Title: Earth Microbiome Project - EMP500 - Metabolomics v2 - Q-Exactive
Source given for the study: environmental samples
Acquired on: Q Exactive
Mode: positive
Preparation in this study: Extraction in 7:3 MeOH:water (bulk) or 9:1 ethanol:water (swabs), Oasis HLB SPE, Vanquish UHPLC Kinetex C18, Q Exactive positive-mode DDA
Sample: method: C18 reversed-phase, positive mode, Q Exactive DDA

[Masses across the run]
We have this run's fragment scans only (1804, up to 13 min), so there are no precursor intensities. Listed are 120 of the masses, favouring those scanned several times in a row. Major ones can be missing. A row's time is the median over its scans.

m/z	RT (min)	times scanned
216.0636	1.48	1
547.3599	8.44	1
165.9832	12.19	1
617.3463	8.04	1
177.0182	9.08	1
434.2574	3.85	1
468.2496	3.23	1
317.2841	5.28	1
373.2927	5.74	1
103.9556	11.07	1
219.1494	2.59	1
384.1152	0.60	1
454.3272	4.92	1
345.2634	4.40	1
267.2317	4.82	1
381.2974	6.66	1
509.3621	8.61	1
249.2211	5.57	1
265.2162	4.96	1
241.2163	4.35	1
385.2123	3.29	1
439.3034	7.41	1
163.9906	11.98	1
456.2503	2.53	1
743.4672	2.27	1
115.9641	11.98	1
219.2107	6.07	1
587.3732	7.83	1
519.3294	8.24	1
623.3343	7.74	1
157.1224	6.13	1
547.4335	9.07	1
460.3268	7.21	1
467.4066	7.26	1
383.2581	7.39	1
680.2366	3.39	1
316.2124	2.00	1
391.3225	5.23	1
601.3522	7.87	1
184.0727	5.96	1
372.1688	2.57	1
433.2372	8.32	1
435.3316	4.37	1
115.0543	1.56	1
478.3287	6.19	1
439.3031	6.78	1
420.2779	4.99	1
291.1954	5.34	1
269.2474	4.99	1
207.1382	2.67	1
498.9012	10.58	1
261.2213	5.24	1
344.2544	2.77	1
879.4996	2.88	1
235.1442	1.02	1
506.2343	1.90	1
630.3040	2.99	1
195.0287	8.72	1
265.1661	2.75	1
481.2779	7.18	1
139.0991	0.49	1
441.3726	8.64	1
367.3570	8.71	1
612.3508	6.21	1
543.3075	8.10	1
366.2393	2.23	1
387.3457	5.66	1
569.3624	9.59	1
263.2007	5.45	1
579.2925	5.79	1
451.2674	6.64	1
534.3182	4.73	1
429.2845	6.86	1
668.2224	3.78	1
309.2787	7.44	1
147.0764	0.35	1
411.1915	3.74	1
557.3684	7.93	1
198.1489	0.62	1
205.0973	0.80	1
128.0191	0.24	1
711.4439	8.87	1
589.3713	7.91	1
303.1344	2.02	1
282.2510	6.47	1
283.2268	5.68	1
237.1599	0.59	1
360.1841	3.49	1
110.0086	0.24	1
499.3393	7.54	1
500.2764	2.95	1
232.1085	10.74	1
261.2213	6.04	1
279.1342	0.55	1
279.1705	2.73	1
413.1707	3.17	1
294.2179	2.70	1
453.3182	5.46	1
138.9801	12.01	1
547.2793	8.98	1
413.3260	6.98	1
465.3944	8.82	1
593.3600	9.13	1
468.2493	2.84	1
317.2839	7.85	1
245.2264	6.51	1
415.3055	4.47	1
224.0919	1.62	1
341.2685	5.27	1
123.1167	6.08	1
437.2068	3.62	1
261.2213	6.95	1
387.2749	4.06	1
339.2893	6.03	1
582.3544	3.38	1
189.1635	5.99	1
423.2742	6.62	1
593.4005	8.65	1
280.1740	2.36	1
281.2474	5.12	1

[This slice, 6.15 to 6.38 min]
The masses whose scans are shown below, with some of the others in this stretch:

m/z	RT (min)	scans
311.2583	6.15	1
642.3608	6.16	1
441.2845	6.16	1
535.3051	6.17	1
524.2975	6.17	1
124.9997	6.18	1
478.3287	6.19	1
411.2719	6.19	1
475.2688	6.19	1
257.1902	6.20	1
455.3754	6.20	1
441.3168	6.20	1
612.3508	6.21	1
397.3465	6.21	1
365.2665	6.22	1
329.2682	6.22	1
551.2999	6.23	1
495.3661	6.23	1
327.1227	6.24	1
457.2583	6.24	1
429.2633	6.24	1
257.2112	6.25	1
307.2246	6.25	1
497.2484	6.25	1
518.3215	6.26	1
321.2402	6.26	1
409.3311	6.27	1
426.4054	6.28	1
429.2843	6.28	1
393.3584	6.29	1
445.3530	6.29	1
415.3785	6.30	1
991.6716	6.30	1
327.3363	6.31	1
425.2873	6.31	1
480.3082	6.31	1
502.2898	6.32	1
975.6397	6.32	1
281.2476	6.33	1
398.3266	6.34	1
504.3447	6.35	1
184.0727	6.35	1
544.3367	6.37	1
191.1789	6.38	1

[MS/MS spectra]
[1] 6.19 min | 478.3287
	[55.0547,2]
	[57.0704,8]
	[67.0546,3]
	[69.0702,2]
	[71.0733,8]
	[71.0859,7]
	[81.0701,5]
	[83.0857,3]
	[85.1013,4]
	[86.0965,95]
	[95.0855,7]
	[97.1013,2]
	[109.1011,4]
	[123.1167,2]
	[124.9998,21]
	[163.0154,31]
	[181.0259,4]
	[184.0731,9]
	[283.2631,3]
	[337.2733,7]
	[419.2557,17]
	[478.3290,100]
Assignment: Fragment formulas: 419.2557 C21H40O6P+, 163.0154 C5H8O4P+, 124.9998 C2H6O4P+, 86.0965 C5H12N+. Probably LPC 16:0, C24H50NO7P, as [M+H-H2O]+.

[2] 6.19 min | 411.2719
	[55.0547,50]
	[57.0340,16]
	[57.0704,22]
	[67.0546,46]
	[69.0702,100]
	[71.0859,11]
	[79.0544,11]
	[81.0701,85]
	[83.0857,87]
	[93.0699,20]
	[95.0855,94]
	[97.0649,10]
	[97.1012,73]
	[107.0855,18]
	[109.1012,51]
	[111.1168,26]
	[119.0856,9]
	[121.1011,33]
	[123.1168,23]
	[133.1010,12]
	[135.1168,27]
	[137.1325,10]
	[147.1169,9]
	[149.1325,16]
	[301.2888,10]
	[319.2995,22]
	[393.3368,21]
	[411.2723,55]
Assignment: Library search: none. Tentative formulas, best first: C27H39OS+, score 0.17. Fragments with one fitting formula: 97.1012 C7H13+, 95.0855 C7H11+, 83.0857 C6H11+, 81.0701 C6H9+, 69.0702 C5H9+.

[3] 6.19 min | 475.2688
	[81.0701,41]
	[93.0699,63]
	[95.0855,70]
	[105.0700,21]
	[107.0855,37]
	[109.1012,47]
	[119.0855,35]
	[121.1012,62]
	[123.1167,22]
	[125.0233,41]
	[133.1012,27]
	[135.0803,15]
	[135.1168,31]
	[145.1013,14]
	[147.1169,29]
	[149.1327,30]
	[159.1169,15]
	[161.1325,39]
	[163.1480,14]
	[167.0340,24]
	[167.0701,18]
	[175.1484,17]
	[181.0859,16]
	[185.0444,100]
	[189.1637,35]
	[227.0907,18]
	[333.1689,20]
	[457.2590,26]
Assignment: Assigned ions: 185.0444 C8H9O5+, 109.1012 C8H13+, 95.0855 C7H11+, 93.0699 C7H9+. The ion is C27H39O7+.

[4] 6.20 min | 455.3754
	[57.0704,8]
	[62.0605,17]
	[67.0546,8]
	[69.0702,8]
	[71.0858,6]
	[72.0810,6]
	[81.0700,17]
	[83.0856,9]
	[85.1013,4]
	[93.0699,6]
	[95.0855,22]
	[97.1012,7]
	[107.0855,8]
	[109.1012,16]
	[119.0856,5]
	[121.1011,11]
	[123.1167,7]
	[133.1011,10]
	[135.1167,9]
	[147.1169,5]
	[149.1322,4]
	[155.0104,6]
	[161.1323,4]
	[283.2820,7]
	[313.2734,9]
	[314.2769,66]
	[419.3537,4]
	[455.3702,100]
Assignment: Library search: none. Formula: undetermined. Fragments with one fitting formula: 133.1011 C10H13+, 109.1012 C8H13+, 95.0855 C7H11+, 81.0700 C6H9+, 62.0605 C2H8NO+.

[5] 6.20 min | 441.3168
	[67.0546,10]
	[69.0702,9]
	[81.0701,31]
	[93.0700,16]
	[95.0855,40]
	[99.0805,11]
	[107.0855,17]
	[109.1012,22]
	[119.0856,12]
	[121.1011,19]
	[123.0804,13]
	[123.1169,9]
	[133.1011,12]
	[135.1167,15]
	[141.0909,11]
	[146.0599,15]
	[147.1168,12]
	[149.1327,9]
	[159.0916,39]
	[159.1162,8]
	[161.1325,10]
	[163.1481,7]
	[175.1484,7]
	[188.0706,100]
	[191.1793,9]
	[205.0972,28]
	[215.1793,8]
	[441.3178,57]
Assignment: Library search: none. Formula: undetermined. Fragments with one fitting formula: 159.0916 C10H11N2+, 109.1012 C8H13+, 107.0855 C8H11+, 95.0855 C7H11+, 81.0701 C6H9+.

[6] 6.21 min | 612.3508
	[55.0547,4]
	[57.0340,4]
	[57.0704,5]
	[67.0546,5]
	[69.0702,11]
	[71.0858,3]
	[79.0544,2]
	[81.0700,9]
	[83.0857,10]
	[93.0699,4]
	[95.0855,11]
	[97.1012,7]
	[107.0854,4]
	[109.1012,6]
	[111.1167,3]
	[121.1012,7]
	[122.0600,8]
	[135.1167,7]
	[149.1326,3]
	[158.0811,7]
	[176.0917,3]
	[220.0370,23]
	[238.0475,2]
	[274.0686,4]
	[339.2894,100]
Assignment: Assigned product ions: 339.2894 C21H39O3+, 220.0370 C7H11NO5P+, 95.0855 C7H11+, 83.0857 C6H11+, 81.0700 C6H9+, 69.0702 C5H9+. Tentative composition C28H55NO11P+.

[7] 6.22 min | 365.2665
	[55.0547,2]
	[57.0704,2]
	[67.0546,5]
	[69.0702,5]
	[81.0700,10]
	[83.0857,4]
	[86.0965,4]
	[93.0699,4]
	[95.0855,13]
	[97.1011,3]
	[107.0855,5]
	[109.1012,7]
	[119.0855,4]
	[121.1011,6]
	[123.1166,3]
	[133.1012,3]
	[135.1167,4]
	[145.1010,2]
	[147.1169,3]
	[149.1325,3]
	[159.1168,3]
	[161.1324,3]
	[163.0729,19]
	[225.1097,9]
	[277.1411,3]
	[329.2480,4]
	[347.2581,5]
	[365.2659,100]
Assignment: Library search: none. Formula: undetermined. Fragments with one fitting formula: 109.1012 C8H13+, 95.0855 C7H11+, 81.0700 C6H9+, 69.0702 C5H9+, 67.0546 C5H7+.

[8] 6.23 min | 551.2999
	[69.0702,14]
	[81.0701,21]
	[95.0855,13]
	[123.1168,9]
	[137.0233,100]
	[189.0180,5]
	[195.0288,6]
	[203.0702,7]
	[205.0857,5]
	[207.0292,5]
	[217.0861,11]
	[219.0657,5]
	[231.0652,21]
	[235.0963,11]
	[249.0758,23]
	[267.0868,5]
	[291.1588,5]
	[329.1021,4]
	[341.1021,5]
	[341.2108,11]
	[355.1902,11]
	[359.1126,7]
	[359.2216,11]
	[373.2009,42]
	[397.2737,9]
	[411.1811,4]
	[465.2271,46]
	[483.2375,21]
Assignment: Likely formula C33H42O7 ([M+H]+, ion C33H43O7+).
Candidates for C33H42O7 [M+H]+, with the chance of each: CC(C)=CCC1CC23CC(C(C)(C)O)OC2=C(C(=O)c2ccc(O)c(O)c2)C(=O)C(CC=C(C)C)(C3=O)C1(C)C (in silico), p=8%; CC(C)=CCC1CC2(CC=C(C)C)C(=O)C(C(=O)c3ccc(O)c(O)c3)(C(=O)C3=C2OC(C(C)(C)O)C3)C1(C)C (in silico), p=3%; other, p=89%

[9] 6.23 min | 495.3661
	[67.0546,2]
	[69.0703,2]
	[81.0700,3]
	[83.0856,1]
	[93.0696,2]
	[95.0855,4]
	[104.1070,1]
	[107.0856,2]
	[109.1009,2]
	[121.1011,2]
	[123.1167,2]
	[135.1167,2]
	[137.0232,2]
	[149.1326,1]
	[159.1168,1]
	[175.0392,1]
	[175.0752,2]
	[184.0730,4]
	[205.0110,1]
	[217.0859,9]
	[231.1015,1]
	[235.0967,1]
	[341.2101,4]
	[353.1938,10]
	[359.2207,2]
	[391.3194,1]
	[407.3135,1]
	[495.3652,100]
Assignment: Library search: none. Formula: undetermined. Fragments with one fitting formula: 109.1009 C8H13+, 107.0856 C8H11+, 95.0855 C7H11+, 81.0700 C6H9+, 67.0546 C5H7+.

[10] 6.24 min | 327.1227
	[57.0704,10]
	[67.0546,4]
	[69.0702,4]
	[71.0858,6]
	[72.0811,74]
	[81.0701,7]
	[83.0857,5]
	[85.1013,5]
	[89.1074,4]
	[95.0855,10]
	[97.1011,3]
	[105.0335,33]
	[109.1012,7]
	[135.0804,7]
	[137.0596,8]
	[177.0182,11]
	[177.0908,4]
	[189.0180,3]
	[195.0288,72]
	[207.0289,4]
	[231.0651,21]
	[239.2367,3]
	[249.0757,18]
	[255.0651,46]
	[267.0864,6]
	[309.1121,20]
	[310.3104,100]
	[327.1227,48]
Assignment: Tentative composition C19H19O5+.
Candidates for C19H18O5 [M+H]+, with the chance of each: Moracin O, CC(C)(O)C1Cc2cc3cc(-c4cc(O)cc(O)c4)oc3cc2O1, p=27%; Moracin P, CC1(C)Oc2cc3oc(-c4cc(O)cc(O)c4)cc3cc2CC1O, p=6%; other, p=67%

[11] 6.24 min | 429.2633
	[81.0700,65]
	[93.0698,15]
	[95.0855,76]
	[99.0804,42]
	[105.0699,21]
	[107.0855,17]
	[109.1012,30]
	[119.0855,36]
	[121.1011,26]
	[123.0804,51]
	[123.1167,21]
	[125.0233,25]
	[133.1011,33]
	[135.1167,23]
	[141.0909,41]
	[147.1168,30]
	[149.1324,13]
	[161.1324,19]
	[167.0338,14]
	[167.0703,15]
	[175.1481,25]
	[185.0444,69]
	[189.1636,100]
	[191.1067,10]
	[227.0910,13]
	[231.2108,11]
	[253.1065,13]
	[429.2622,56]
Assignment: Fragments: 189.1636 C14H21+, 95.0855 C7H11+. The ion is C26H37O5+.

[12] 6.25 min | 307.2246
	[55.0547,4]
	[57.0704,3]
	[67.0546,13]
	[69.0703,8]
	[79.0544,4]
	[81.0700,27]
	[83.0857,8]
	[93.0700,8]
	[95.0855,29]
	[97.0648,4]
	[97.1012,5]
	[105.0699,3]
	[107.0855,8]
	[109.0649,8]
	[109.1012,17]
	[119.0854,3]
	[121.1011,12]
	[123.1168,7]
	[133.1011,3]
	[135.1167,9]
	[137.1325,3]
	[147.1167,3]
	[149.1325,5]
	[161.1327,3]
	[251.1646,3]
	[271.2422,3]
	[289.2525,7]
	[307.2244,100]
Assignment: Assigned ions: 109.1012 C8H13+, 95.0855 C7H11+, 81.0700 C6H9+. Tentative composition C17H32NaO3+.

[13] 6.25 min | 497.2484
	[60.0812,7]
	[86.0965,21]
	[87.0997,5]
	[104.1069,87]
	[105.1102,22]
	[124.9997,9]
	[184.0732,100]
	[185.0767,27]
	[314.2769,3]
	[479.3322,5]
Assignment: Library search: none. Tentative formulas, best first: C24H37N2O9+, score 0.11. Fragments with one fitting formula: 104.1069 C5H14NO+, 86.0965 C5H12N+, 60.0812 C3H10N+.

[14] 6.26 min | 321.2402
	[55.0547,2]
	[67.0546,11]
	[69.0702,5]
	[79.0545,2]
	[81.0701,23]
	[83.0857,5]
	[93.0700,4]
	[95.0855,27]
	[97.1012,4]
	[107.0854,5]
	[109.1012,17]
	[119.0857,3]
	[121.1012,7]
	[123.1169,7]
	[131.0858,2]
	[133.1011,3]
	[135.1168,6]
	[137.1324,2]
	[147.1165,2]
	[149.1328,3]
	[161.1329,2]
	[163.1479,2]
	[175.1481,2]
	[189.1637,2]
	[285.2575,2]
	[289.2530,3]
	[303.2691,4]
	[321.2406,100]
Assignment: Likely formula C18H34O3 ([M+Na]+, ion C18H34NaO3+). Another ion of the same compound would help confirm this.

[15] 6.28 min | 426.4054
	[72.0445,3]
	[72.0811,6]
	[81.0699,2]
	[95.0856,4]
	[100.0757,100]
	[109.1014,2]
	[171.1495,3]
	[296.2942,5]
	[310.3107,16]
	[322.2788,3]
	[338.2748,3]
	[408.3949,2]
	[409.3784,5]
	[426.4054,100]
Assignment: Assigned product ions: 409.3784 C25H49N2O2+, 310.3107 C20H40NO+, 296.2942 C19H38NO+, 100.0757 C5H10NO+, 72.0811 C4H10N+. Best formula C25H51N3O2 as [M+H]+; not identified further.

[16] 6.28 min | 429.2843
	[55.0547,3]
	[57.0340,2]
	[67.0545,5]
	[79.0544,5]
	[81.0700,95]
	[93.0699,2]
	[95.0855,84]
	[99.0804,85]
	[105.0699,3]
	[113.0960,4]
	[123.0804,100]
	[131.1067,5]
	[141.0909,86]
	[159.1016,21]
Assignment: Assigned product ions: 159.1016 C8H15O3+, 141.0909 C8H13O2+, 123.0804 C8H11O+, 99.0804 C6H11O+, 95.0855 C7H11+, 81.0700 C6H9+. Tentative composition C23H41O7+.

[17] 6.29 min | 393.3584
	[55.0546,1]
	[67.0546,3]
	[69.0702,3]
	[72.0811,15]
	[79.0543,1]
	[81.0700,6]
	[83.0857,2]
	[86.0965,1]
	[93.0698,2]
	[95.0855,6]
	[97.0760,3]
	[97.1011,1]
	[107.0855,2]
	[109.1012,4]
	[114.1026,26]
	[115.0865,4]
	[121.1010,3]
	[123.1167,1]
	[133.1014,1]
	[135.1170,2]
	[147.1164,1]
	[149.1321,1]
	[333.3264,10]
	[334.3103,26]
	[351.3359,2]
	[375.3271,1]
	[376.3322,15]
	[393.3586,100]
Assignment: Assigned product ions: 376.3322 C23H42N3O+, 334.3103 C22H40NO+, 114.1026 C5H12N3+, 72.0811 C4H10N+. Likely formula C23H44N4O ([M+H]+, ion C23H45N4O+).

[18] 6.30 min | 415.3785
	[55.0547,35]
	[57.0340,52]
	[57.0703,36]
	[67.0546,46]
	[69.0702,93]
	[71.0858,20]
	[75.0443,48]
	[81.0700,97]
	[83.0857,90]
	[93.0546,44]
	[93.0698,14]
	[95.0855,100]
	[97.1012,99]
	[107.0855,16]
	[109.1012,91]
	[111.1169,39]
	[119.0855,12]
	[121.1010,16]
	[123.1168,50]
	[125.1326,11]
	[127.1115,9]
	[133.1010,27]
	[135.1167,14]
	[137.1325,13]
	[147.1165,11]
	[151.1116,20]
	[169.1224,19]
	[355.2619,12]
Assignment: Assigned product ions: 97.1012 C7H13+, 95.0855 C7H11+. Probably MG 22:0, C25H50O4, as [M+H]+.

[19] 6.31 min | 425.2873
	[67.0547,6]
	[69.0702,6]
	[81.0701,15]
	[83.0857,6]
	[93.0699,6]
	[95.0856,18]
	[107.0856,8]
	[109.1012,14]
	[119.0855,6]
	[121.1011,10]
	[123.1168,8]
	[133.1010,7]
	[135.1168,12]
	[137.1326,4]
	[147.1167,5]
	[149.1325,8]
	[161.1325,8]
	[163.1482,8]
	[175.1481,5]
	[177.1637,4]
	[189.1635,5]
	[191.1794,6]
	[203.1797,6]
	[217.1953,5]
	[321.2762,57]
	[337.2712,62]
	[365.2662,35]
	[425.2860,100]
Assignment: Fragment formulas: 337.2712 C19H38NaO3+, 321.2762 C19H38NaO2+. Tentative composition C22H42NaO6+.

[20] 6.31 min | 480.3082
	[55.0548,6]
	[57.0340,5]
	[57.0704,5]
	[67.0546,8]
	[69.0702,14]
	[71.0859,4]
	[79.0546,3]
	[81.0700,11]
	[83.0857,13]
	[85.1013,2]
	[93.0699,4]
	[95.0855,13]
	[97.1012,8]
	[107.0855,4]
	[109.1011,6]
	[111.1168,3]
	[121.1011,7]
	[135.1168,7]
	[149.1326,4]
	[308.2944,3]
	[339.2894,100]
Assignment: Assigned ions: 339.2894 C21H39O3+, 69.0702 C5H9+. Lipid: LPE 18:1 (C23H46NO7P, [M+H]+).

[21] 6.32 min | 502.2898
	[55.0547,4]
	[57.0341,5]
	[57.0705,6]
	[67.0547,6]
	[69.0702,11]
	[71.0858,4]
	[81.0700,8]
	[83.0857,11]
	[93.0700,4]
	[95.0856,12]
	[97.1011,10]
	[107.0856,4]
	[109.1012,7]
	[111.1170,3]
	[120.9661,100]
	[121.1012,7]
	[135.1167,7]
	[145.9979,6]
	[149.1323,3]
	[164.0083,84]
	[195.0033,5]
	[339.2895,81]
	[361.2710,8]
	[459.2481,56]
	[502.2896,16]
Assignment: Appears at about the same time as scan 20, and together they fit one molecule, C23H46NO7P, as [M+H]+ there and [M+Na]+ here. So this ion is probably C23H46NNaO7P+.

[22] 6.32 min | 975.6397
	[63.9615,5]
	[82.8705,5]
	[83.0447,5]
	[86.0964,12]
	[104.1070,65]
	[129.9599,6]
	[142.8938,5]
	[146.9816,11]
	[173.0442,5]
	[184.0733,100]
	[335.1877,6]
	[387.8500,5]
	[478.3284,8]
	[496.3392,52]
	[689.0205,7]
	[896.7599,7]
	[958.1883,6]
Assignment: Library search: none. Formula: undetermined. Fragments with one fitting formula: 104.1070 C5H14NO+, 86.0964 C5H12N+.

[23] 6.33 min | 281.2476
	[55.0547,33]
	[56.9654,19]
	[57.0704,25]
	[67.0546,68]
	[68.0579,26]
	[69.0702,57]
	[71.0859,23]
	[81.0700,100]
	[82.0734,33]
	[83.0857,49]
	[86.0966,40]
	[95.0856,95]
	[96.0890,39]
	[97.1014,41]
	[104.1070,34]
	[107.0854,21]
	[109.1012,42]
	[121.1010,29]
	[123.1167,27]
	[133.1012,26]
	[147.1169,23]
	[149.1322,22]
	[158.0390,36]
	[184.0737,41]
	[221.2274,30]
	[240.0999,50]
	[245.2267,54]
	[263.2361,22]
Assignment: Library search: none. Formula: undetermined. Mass differences fit H2O to 263.2361, 2 H2O to 245.2267, C2H4O2 to 221.2274. Fragments with one fitting formula: 95.0856 C7H11+, 83.0857 C6H11+, 81.0700 C6H9+, 69.0702 C5H9+, 67.0546 C5H7+.

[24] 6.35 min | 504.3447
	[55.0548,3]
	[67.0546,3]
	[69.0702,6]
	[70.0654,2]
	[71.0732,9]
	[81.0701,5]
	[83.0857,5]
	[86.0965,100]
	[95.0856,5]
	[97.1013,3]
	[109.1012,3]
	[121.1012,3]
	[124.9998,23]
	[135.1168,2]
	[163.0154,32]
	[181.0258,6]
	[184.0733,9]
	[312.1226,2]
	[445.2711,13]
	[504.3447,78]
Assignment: Fragments: 163.0154 C5H8O4P+, 124.9998 C2H6O4P+, 86.0965 C5H12N+. Tentative composition C26H51NO6P+.

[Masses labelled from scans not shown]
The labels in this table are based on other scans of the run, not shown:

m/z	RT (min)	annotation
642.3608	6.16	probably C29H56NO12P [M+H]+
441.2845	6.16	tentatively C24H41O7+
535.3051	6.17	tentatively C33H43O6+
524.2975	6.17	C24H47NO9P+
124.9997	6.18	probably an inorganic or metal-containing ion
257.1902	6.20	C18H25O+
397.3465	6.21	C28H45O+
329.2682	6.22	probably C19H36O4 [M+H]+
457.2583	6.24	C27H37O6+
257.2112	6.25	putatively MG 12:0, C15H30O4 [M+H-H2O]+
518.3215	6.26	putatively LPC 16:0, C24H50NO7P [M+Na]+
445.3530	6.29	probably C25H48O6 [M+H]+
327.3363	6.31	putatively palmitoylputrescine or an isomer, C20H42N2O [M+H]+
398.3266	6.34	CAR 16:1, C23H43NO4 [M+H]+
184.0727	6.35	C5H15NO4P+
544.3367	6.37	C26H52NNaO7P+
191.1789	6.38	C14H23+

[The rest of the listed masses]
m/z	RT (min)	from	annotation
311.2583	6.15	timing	probably [M+H-H2O]+ of the molecule that gives 329.2682 (C19H36O4)
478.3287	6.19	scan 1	likely LPC 16:0, C24H50NO7P [M+H-H2O]+
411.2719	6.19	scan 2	unknown
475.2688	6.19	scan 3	C27H39O7+
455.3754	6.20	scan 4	unknown
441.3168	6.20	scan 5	unknown
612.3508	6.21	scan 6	tentatively C28H55NO11P+
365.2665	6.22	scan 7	unknown
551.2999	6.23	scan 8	probably C33H42O7 [M+H]+
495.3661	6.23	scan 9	unknown
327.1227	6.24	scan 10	tentatively C19H19O5+
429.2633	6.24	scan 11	C26H37O5+
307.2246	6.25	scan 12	tentatively C17H32NaO3+
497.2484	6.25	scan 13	unknown
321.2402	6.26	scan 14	probably C18H34O3 [M+Na]+
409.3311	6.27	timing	probably [M+H-2H2O]+ of the molecule that gives 445.3530 (C25H48O6)
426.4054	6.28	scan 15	probably C25H51N3O2 [M+H]+
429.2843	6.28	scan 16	tentatively C23H41O7+
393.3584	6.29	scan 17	probably C23H44N4O [M+H]+
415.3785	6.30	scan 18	likely MG 22:0, C25H50O4 [M+H]+
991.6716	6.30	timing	probably [2M+H]+ of the molecule that gives 518.3215 (putatively LPC 16:0)
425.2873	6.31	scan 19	tentatively C22H42NaO6+
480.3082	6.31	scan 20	LPE 18:1, C23H46NO7P [M+H]+
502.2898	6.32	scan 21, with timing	probably [M+Na]+ of the molecule that gives 480.3082 (LPE 18:1)
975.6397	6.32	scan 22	unknown
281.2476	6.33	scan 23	unknown
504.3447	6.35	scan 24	tentatively C26H51NO6P+

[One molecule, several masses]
- At 6.22 min, 2 masses probably come from one molecule, C19H36O4: 329.2682 [M+H]+ and 311.2583 [M+H-H2O]+.
- At 6.26 min, 2 masses probably come from one molecule, putatively LPC 16:0 (C24H50NO7P): 518.3215 [M+Na]+ and 991.6716 [2M+H]+.
- At 6.29 min, 2 masses probably come from one molecule, C25H48O6: 445.3530 [M+H]+ and 409.3311 [M+H-2H2O]+.
- At 6.31 min, 2 masses probably come from one molecule, LPE 18:1 (C23H46NO7P): 480.3082 [M+H]+ and 502.2898 [M+Na]+.